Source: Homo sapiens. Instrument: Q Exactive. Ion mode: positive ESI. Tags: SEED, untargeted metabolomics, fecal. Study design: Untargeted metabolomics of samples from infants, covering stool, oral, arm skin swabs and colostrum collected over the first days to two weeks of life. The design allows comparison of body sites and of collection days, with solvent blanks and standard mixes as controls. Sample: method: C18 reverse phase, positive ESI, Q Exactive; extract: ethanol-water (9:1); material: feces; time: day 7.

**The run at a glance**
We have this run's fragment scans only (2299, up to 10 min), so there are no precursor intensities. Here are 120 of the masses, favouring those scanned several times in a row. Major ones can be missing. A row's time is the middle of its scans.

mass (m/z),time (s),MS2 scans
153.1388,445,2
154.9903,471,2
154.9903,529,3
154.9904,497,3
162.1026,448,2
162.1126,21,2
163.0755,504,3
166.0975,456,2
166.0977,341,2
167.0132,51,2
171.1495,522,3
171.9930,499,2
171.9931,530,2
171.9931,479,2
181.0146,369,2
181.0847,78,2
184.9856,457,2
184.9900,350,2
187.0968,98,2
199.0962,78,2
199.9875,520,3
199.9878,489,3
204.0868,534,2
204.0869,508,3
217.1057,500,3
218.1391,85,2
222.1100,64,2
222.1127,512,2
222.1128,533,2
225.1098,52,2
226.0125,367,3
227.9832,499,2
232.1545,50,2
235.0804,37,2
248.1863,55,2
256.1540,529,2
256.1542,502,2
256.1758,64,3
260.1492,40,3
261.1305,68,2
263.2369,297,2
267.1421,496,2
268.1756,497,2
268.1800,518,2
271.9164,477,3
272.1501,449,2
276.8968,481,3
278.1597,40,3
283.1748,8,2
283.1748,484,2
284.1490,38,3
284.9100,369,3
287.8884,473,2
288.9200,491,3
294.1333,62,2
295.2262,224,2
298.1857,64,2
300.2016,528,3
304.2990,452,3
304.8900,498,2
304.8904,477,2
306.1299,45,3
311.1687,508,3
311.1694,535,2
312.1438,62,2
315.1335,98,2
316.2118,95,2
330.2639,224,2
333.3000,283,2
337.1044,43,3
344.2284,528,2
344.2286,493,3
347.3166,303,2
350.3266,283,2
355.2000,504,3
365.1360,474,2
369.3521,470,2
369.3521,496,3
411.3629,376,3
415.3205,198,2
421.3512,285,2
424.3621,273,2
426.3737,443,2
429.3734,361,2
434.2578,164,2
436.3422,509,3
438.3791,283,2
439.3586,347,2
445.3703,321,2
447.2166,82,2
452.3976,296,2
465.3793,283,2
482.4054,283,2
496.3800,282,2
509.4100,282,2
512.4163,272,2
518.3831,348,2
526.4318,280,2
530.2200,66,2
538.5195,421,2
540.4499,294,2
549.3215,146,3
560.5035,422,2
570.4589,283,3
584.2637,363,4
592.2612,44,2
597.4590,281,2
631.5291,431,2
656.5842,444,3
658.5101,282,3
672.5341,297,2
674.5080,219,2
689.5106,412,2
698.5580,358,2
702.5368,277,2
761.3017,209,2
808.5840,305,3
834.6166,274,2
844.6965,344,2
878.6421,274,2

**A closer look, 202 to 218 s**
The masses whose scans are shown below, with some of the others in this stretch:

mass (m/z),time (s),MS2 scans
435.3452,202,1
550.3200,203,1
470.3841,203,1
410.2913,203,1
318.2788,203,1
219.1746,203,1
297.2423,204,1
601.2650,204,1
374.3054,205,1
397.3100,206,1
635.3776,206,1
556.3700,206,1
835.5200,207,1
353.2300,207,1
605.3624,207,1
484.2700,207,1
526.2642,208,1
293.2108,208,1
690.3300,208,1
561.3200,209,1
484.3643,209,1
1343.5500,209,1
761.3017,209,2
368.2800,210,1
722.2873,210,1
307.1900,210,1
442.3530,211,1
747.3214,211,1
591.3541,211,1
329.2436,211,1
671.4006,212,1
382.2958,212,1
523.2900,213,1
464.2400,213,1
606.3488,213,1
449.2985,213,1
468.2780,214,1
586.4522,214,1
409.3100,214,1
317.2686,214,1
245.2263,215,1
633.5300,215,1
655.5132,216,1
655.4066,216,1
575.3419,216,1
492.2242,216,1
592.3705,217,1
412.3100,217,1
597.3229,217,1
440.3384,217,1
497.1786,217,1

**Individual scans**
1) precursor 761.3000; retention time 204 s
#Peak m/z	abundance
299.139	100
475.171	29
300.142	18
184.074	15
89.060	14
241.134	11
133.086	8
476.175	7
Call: Tentatively Bilirubin glucuronide, C=CC1=C(C)C(=Cc2[nH]c(Cc3[nH]c(C=C4NC(=O)C(C)=C4C=C)c(C)c3CCC(=O)O)c(CCC(=O)OC3OC(C(=O)O)C(O)C(O)C3O)c2C)NC1=O or a related isomer (C39H44N4O12, [M+H]+). Class: Tetrapyrroles and derivatives.
Chance of each structure for C39H44N4O12 [M+H]+: Bilirubin glucuronide, C=CC1=C(C)C(=Cc2[nH]c(Cc3[nH]c(C=C4NC(=O)C(C)=C4C=C)c(C)c3CCC(=O)O)c(CCC(=O)OC3OC(C(=O)O)C(O)C(O)C3O)c2C)NC1=O (0.23) | mono(glucosyluronic acid)bilirubin, C=CC1=C(C)C(=Cc2[nH]c(Cc3[nH]c(C=C4NC(=O)C(C)=C4C=C)c(C)c3CCC(=O)OC3OC(C(=O)O)C(O)C(O)C3O)c(CCC(=O)O)c2C)NC1=O (0.21) | C=CC1=C(C)C(=Cc2[nH]c(Cc3[nH]c(C=C4NC(=O)C(C)=C4C=C)c(C)c3CCC(=O)O)c(CCC(=O)OC3C(O)C(O)OC(C(=O)O)C3O)c2C)NC1=O (0.03) | C=CC1=C(C)C(=Cc2[nH]c(Cc3[nH]c(C=C4NC(=O)C(C)=C4C=C)c(C)c3CCC(=O)O)c(CCC(=O)OC3C(O)OC(C(=O)O)C(O)C3O)c2C)NC1=O (0.03) | none of these (0.50)
Assigned peaks: 475.171 C23H27N2O9+ | 299.139 C17H19N2O3+ | 241.134 C15H17N2O+ | 133.086 C6H13O3+ | 89.060 C4H9O2+

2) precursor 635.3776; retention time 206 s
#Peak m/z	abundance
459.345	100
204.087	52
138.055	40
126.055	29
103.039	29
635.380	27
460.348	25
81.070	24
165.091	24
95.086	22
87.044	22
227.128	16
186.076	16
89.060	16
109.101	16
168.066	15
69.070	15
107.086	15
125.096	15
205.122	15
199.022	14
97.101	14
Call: Ion formula probably C35H55O10+. This scan alone may not settle the call.
Assigned peaks: 635.380 C35H55O10+ precursor | 459.345 C29H47O4+ | 227.128 C12H19O4+ | 205.122 C13H17O2+ | 165.091 C10H13O2+ | 125.096 C8H13O+ | 109.101 C8H13+ | 107.086 C8H11+ | 103.039 C4H7O3+ | 97.101 C7H13+ | 95.086 C7H11+ | 87.044 C4H7O2+ | 81.070 C6H9+ | 69.070 C5H9+

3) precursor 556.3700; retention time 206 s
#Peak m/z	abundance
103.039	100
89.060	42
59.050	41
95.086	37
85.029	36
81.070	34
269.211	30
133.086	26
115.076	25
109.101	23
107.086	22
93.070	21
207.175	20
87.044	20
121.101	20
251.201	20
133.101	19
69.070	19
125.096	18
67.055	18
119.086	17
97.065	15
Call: By mass alone: 133.101 C10H13+, 121.101 C9H13+, 119.086 C9H11+, 109.101 C8H13+, 107.086 C8H11+, 103.039 C4H7O3+, 95.086 C7H11+, 93.070 C7H9+, 89.060 C4H9O2+, 87.044 C4H7O2+, 85.029 C4H5O2+, 81.070 C6H9+, 69.070 C5H9+, 67.055 C5H7+, 59.050 C3H7O+. Tentative formulas, best first: C26H54NO11+, score 0.39. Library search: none.

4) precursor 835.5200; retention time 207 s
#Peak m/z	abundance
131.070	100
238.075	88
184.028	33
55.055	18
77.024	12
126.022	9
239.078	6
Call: By mass alone: 77.024 C2H5O3+, 55.055 C4H7+. No confident formula. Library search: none.

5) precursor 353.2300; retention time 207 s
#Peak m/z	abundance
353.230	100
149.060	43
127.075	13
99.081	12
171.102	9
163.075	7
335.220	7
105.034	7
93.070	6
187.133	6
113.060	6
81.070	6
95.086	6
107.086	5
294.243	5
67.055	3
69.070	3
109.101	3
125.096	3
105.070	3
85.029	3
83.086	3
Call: Ion formula probably C18H34NaO5+.
Assigned peaks: 353.230 C18H34NaO5+ precursor | 335.220 C18H32NaO4+ (H2O lost) | 187.133 C10H19O3+ | 171.102 C9H15O3+ | 163.075 C10H11O2+ | 149.060 C9H9O2+ | 127.075 C7H11O2+ | 125.096 C8H13O+ | 113.060 C6H9O2+ | 109.101 C8H13+ | 107.086 C8H11+ | 105.070 C8H9+ | 105.034 C7H5O+ | 99.081 C6H11O+ | 95.086 C7H11+ | 93.070 C7H9+ | 85.029 C4H5O2+ | 83.086 C6H11+ | 81.070 C6H9+ | 69.070 C5H9+ | 67.055 C5H7+

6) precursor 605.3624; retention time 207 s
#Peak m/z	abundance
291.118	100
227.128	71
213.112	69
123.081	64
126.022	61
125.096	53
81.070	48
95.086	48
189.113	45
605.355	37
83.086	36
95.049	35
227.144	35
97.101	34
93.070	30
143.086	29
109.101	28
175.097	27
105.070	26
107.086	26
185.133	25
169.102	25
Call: By mass alone: 169.102 C13H13+, 143.086 C11H11+, 109.101 C8H13+, 107.086 C8H11+, 105.070 C8H9+, 97.101 C7H13+, 95.086 C7H11+, 93.070 C7H9+, 83.086 C6H11+, 81.070 C6H9+. Tentative formulas, best first: C41H49O4+, score 0.36. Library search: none.

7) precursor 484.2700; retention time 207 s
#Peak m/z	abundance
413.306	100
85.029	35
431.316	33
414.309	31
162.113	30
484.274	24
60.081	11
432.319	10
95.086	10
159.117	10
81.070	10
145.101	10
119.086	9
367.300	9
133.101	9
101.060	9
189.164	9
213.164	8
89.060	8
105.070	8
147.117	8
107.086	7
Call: By mass alone: 159.117 C12H15+, 147.117 C11H15+, 145.101 C11H13+, 133.101 C10H13+, 119.086 C9H11+, 107.086 C8H11+, 105.070 C8H9+, 95.086 C7H11+, 89.060 C4H9O2+, 85.029 C4H5O2+, 81.070 C6H9+, 60.081 C3H10N+. No confident formula. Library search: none.

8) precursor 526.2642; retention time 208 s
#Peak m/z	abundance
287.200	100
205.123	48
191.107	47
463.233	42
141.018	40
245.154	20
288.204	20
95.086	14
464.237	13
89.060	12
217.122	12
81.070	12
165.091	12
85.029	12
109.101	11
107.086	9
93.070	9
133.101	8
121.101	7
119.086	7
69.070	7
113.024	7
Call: Ion C26H40NO10+, likely [M+NH4]+ of C26H36O10; structure open.
Assigned peaks: 463.233 C25H35O8+ (CH5NO2 lost) | 287.200 C19H27O2+ | 245.154 C16H21O2+ | 217.122 C14H17O2+ | 205.123 C13H17O2+ | 191.107 C12H15O2+ | 165.091 C10H13O2+ | 141.018 C6H5O4+ | 133.101 C10H13+ | 121.101 C9H13+ | 119.086 C9H11+ | 113.024 C5H5O3+ | 109.101 C8H13+ | 107.086 C8H11+ | 95.086 C7H11+ | 93.070 C7H9+ | 89.060 C4H9O2+ | 85.029 C4H5O2+ | 81.070 C6H9+ | 69.070 C5H9+

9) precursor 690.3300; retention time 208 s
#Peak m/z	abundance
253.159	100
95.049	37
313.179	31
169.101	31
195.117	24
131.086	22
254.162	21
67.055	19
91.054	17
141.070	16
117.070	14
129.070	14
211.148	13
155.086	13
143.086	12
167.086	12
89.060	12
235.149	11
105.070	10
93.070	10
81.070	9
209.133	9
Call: Ion C32H52NO15+, likely [M+NH4]+ of C32H48O15; structure open.
Assigned peaks: 313.179 C20H25O3+ | 253.159 C18H21O+ | 235.149 C18H19+ | 211.148 C16H19+ | 209.133 C16H17+ | 195.117 C15H15+ | 169.101 C13H13+ | 167.086 C13H11+ | 155.086 C12H11+ | 143.086 C11H11+ | 141.070 C11H9+ | 131.086 C10H11+ | 129.070 C10H9+ | 117.070 C9H9+ | 105.070 C8H9+ | 95.049 C6H7O+ | 93.070 C7H9+ | 91.054 C7H7+ | 89.060 C4H9O2+ | 81.070 C6H9+ | 67.055 C5H7+

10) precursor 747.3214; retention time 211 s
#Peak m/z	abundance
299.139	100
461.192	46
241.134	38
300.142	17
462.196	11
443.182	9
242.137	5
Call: Tentatively C=CC1=C(C)C(=Cc2[nH]c(Cc3[nH]c(C=C4NC(=O)C(C)=C4C=C)c(C)c3CCC(=O)OCC3OC(O)C(O)C(O)C3O)c(CCC(=O)O)c2C)NC1=O or a related isomer (C39H46N4O11, [M+H]+).
Chance of each structure for C39H46N4O11 [M+H]+: C=CC1=C(C)C(=Cc2[nH]c(Cc3[nH]c(C=C4NC(=O)C(C)=C4C=C)c(C)c3CCC(=O)OCC3OC(O)C(O)C(O)C3O)c(CCC(=O)O)c2C)NC1=O (0.08) | C=CC1=C(C)C(=Cc2[nH]c(Cc3[nH]c(C=C4NC(=O)C(C)=C4C=C)c(C)c3CCC(=O)O)c(CCC(=O)OC3OC(CO)C(O)C(O)C3O)c2C)NC1=O (0.08) | C=CC1=C(C)C(=Cc2[nH]c(Cc3[nH]c(C=C4NC(=O)C(C)=C4C=C)c(C)c3CCC(=O)O)c(CCC(=O)OC3C(O)OC(CO)C(O)C3O)c2C)NC1=O (in silico) (0.03) | none of these (0.81)
Assigned peaks: 461.192 C23H29N2O8+ | 443.182 C23H27N2O7+ | 299.139 C17H19N2O3+ | 241.134 C15H17N2O+

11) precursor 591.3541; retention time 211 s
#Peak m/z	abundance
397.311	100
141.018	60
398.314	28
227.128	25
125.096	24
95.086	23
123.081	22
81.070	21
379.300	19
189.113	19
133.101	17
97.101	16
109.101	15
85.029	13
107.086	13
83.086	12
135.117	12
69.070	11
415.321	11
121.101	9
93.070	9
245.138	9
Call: Ion formula probably C33H51O9+.
Assigned peaks: 415.321 C27H43O3+ | 397.311 C27H41O2+ | 379.300 C27H39O+ | 245.138 C12H21O5+ | 227.128 C12H19O4+ | 189.113 C9H17O4+ | 141.018 C6H5O4+ | 135.117 C10H15+ | 133.101 C10H13+ | 125.096 C8H13O+ | 123.081 C8H11O+ | 121.101 C9H13+ | 109.101 C8H13+ | 107.086 C8H11+ | 97.101 C7H13+ | 95.086 C7H11+ | 93.070 C7H9+ | 85.029 C4H5O2+ | 83.086 C6H11+ | 81.070 C6H9+ | 69.070 C5H9+

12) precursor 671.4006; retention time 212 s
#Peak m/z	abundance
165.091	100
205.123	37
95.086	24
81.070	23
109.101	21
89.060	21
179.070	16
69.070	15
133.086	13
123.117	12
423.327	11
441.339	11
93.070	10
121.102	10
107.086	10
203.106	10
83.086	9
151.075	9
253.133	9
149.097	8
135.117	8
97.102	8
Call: Tentative formulas, best first: C35H59O12+, score 0.56. If right, neutral C35H58O12, [M+H]+. Under C35H59O12+: fragment formulas: 441.339 C29H45O3+, 205.123 C13H17O2+, 203.106 C13H15O2+, 179.070 C10H11O3+, 165.091 C10H13O2+, 151.075 C9H11O2+, 149.097 C10H13O+, 135.117 C10H15+, 133.086 C6H13O3+, 123.117 C9H15+, 121.102 C9H13+, 109.101 C8H13+, 107.086 C8H11+, 97.102 C7H13+, 95.086 C7H11+, 93.070 C7H9+, 89.060 C4H9O2+, 83.086 C6H11+, 81.070 C6H9+, 69.070 C5H9+. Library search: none.

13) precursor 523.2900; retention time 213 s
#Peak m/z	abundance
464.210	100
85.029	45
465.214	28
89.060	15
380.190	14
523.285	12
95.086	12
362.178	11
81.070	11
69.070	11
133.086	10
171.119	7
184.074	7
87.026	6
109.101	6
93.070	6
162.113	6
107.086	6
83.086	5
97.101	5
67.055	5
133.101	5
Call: By mass alone: 109.101 C8H13+, 107.086 C8H11+, 97.101 C7H13+, 95.086 C7H11+, 93.070 C7H9+, 89.060 C4H9O2+, 85.029 C4H5O2+, 83.086 C6H11+, 81.070 C6H9+, 69.070 C5H9+. No confident formula. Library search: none.

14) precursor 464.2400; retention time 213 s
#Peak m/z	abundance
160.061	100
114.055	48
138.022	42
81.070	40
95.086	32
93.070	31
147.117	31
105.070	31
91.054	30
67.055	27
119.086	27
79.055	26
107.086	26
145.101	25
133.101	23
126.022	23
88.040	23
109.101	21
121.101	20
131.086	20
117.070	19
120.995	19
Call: By mass alone: 147.117 C11H15+, 145.101 C11H13+, 133.101 C10H13+, 131.086 C10H11+, 121.101 C9H13+, 119.086 C9H11+, 117.070 C9H9+, 114.055 C5H8NO2+, 109.101 C8H13+, 107.086 C8H11+, 105.070 C8H9+, 95.086 C7H11+, 93.070 C7H9+, 91.054 C7H7+, 88.040 C3H6NO2+, 81.070 C6H9+, 79.055 C6H7+, 67.055 C5H7+. Tentative formulas, best first: C23H34N3O7+, score 0.12. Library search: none.

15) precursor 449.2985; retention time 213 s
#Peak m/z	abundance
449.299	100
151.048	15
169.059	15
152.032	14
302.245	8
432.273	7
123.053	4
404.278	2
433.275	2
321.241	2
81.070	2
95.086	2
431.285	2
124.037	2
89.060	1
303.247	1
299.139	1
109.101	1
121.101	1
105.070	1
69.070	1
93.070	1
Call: Ion C23H42N2NaO5+, likely [M+Na]+ of C23H42N2O5; structure open. Class: Carboxylic acids and derivatives.
Chance of each structure for C23H42N2O5 [M+Na]+: CCCCCCCCCC(=O)CCCCCCCC(=O)NC(CCC(N)=O)C(=O)O (in silico) (0.04) | CCCCCCCC(=O)CCCCCCCCCC(=O)NC(CCC(N)=O)C(=O)O (in silico) (0.03) | CCCCCCCCC(=O)CCCCCCCCC(=O)NC(CCC(N)=O)C(=O)O (in silico) (0.03) | none of these (0.90)
Assigned peaks: 449.299 C23H42N2NaO5+ precursor | 432.273 C23H39NNaO5+ (NH3 lost) | 404.278 C22H39NNaO4+ (CH3NO lost) | 302.245 C18H33NNaO+ | 169.059 C5H10N2NaO3+ | 152.032 C5H7NNaO3+ | 151.048 C5H8N2NaO2+ | 124.037 C4H7NNaO2+ | 123.053 C4H8N2NaO+ | 121.101 C9H13+ | 109.101 C8H13+ | 105.070 C8H9+ | 95.086 C7H11+ | 93.070 C7H9+ | 81.070 C6H9+ | 69.070 C5H9+

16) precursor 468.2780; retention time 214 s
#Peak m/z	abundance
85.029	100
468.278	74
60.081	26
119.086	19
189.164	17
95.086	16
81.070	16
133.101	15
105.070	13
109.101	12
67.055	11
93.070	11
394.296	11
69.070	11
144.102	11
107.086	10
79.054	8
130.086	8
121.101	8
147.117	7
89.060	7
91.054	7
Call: Tentative formulas, best first: C25H42NO5S+, score 0.75. Under C25H42NO5S+: fragment formulas: 394.296 C23H40NO4+, 189.164 C14H21+, 147.117 C11H15+, 144.102 C7H14NO2+, 133.101 C10H13+, 130.086 C6H12NO2+, 121.101 C9H13+, 119.086 C9H11+, 109.101 C8H13+, 107.086 C8H11+, 105.070 C8H9+, 95.086 C7H11+, 93.070 C7H9+, 91.054 C7H7+, 85.029 C4H5O2+, 81.070 C6H9+, 79.054 C6H7+, 69.070 C5H9+, 67.055 C5H7+, 60.081 C3H10N+. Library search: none.

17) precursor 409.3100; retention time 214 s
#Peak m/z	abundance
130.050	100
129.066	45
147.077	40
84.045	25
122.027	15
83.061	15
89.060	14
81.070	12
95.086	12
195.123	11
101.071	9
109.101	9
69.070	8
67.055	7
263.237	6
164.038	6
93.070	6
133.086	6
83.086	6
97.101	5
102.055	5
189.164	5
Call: By mass alone: 147.077 C5H11N2O3+, 130.050 C5H8NO3+, 129.066 C5H9N2O2+, 109.101 C8H13+, 102.055 C4H8NO2+, 101.071 C4H9N2O+, 97.101 C7H13+, 95.086 C7H11+, 93.070 C7H9+, 89.060 C4H9O2+, 84.045 C4H6NO+, 83.086 C6H11+, 83.061 C4H7N2+, 81.070 C6H9+, 69.070 C5H9+, 67.055 C5H7+. Tentative formulas, best first: C20H45N2O4S+, score 0.33. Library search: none.

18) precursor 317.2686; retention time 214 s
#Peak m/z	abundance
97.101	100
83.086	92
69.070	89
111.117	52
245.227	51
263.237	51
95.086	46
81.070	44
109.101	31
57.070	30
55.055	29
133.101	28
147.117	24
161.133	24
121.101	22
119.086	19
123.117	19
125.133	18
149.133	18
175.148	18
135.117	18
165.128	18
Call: Ion C18H37O4+, likely [M+H]+ of C18H36O4; structure open.
Assigned peaks: 263.237 C18H31O+ (3 H2O lost) | 245.227 C18H29+ | 165.128 C11H17O+ | 161.133 C12H17+ | 149.133 C11H17+ | 147.117 C11H15+ | 135.117 C10H15+ | 133.101 C10H13+ | 125.133 C9H17+ | 123.117 C9H15+ | 121.101 C9H13+ | 119.086 C9H11+ | 111.117 C8H15+ | 109.101 C8H13+ | 97.101 C7H13+ | 95.086 C7H11+ | 83.086 C6H11+ | 81.070 C6H9+ | 69.070 C5H9+ | 57.070 C4H9+ | 55.055 C4H7+

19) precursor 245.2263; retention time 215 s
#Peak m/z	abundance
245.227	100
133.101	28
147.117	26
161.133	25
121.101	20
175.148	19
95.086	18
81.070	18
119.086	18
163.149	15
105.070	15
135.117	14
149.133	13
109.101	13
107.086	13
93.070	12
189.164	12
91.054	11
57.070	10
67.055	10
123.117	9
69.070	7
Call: Ion formula C18H29+; adduct and structure open.
Assigned peaks: 245.227 C18H29+ precursor | 189.164 C14H21+ (C4H8 lost) | 175.148 C13H19+ (C5H10 lost) | 163.149 C12H19+ (C6H10 lost) | 161.133 C12H17+ (C6H12 lost) | 149.133 C11H17+ (C7H12 lost) | 147.117 C11H15+ (C7H14 lost) | 135.117 C10H15+ | 133.101 C10H13+ | 123.117 C9H15+ | 121.101 C9H13+ | 119.086 C9H11+ | 109.101 C8H13+ | 107.086 C8H11+ | 105.070 C8H9+ | 95.086 C7H11+ | 93.070 C7H9+ | 91.054 C7H7+ | 81.070 C6H9+ | 69.070 C5H9+ | 67.055 C5H7+ | 57.070 C4H9+

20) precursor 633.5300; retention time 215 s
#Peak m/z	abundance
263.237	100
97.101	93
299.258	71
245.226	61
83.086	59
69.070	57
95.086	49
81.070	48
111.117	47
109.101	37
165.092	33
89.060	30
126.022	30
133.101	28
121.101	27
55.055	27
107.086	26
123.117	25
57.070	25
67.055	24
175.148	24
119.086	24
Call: Comes out with scan 18, and the two masses fit one molecule, C18H36O4, as [M+H]+ there and [2M+H]+ here. So this ion is probably C36H73O8+.
Assigned peaks: 299.258 C18H35O3+ | 263.237 C18H31O+ | 245.226 C18H29+ | 175.148 C13H19+ | 165.092 C10H13O2+ | 133.101 C10H13+ | 123.117 C9H15+ | 121.101 C9H13+ | 119.086 C9H11+ | 111.117 C8H15+ | 109.101 C8H13+ | 107.086 C8H11+ | 97.101 C7H13+ | 95.086 C7H11+ | 83.086 C6H11+ | 81.070 C6H9+ | 69.070 C5H9+ | 67.055 C5H7+ | 57.070 C4H9+ | 55.055 C4H7+

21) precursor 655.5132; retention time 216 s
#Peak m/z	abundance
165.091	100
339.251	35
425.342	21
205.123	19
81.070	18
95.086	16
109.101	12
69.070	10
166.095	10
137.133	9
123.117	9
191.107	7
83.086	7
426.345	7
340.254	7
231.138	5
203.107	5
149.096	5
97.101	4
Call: Elutes with scan 18, and together they fit one molecule, C18H36O4, as [M+H]+ there and [2M+Na]+ here. That would make the ion C36H72NaO8+.
Assigned peaks: 339.251 C18H36NaO4+ | 231.138 C15H19O2+ | 205.123 C13H17O2+ | 203.107 C13H15O2+ | 191.107 C12H15O2+ | 165.091 C10H13O2+ | 149.096 C10H13O+ | 137.133 C10H17+ | 123.117 C9H15+ | 109.101 C8H13+ | 97.101 C7H13+ | 95.086 C7H11+ | 83.086 C6H11+ | 81.070 C6H9+ | 69.070 C5H9+

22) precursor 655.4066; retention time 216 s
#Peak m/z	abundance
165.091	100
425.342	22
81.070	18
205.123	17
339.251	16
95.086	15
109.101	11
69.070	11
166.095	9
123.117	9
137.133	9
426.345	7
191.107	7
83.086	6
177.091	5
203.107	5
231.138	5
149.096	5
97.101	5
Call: Ion formula probably C35H59O11+.
Chance of each structure for C35H58O11 [M+H]+: Cc1c(C)c2c(c(C)c1OC1OC(C(=O)O)C(O)C(O)C1O)CCC(C)(CCCC(C)CCCC(C)(O)CCC(O)C(C)(C)O)O2 (in silico) (0.12) | Cc1c(C)c2c(c(C)c1O)CCC(C)(CCCC(C)CCCC(C)(O)CCC(O)C(C)(C)OC1OC(C(=O)O)C(O)C(O)C1O)O2 (in silico) (0.04) | none of these (0.84)
Assigned peaks: 425.342 C29H45O2+ | 231.138 C15H19O2+ | 205.123 C13H17O2+ | 203.107 C13H15O2+ | 191.107 C12H15O2+ | 177.091 C11H13O2+ | 165.091 C10H13O2+ | 149.096 C10H13O+ | 137.133 C10H17+ | 123.117 C9H15+ | 109.101 C8H13+ | 97.101 C7H13+ | 95.086 C7H11+ | 83.086 C6H11+ | 81.070 C6H9+ | 69.070 C5H9+

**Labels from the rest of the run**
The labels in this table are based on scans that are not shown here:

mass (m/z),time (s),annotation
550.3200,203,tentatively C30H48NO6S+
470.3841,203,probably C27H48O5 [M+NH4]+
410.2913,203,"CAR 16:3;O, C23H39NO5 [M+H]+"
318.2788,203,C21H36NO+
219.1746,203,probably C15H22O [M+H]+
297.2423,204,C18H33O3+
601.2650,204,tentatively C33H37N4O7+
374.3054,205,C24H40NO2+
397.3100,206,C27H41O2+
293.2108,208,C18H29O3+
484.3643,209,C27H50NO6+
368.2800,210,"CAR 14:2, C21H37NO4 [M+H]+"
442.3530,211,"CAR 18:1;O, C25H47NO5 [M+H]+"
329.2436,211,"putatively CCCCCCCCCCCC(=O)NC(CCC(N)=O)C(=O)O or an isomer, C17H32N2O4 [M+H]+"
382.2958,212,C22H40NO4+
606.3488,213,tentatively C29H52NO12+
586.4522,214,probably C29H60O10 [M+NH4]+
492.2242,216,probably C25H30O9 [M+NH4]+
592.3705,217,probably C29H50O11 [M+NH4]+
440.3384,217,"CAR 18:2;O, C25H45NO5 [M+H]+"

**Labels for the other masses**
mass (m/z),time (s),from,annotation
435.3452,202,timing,probably [M+H-H2O]+ of the molecule that gives 470.3841 (C27H48O5)
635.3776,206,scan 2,tentatively C35H55O10+
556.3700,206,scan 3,unassigned
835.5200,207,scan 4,unassigned
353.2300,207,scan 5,tentatively C18H34NaO5+
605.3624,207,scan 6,unassigned
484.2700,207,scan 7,unassigned
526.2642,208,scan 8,probably C26H36O10 [M+NH4]+
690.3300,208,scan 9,probably C32H48O15 [M+NH4]+
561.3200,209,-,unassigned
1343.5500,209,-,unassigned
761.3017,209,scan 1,"tentatively Bilirubin glucuronide or an isomer, C39H44N4O12 [M+H]+"
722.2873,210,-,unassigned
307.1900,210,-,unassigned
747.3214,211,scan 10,"tentatively C=CC1=C(C)C(=Cc2[nH]c(Cc3[nH]c(C=C4NC(=O)C(C)=C4C=C)c(C)c3CCC(=O)OCC3OC(O)C(O)C(O)C3O)c(CCC(=O)O)c2C)NC1=O or an isomer, C39H46N4O11 [M+H]+"
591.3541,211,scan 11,tentatively C33H51O9+
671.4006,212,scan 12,unassigned
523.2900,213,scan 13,unassigned
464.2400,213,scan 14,unassigned
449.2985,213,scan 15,probably C23H42N2O5 [M+Na]+
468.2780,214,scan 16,unassigned
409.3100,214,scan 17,unassigned
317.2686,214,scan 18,probably C18H36O4 [M+H]+
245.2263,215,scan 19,C18H29+
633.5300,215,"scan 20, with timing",probably [2M+H]+ of the molecule that gives 317.2686 (C18H36O4)
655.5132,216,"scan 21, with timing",probably [2M+Na]+ of the molecule that gives 317.2686 (C18H36O4)
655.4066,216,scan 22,tentatively C35H59O11+
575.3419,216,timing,probably [M+H]+ of the molecule that gives 592.3705 (C29H50O11)
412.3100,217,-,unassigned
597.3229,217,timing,probably [M+Na]+ of the molecule that gives 592.3705 (C29H50O11)
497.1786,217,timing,probably [M+Na]+ of the molecule that gives 492.2242 (C25H30O9)

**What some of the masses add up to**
- At 203 s, 2 masses probably come from one molecule, C27H48O5: 470.3841 [M+NH4]+ and 435.3452 [M+H-H2O]+.
- At 214 s, 3 masses probably come from one molecule, C18H36O4: 317.2686 [M+H]+, 633.5300 [2M+H]+ and 655.5132 [2M+Na]+.
- At 216 s, 2 masses probably come from one molecule, C25H30O9: 492.2242 [M+NH4]+ and 497.1786 [M+Na]+.
- At 217 s, 3 masses probably come from one molecule, C29H50O11: 592.3705 [M+NH4]+, 575.3419 [M+H]+ and 597.3229 [M+Na]+.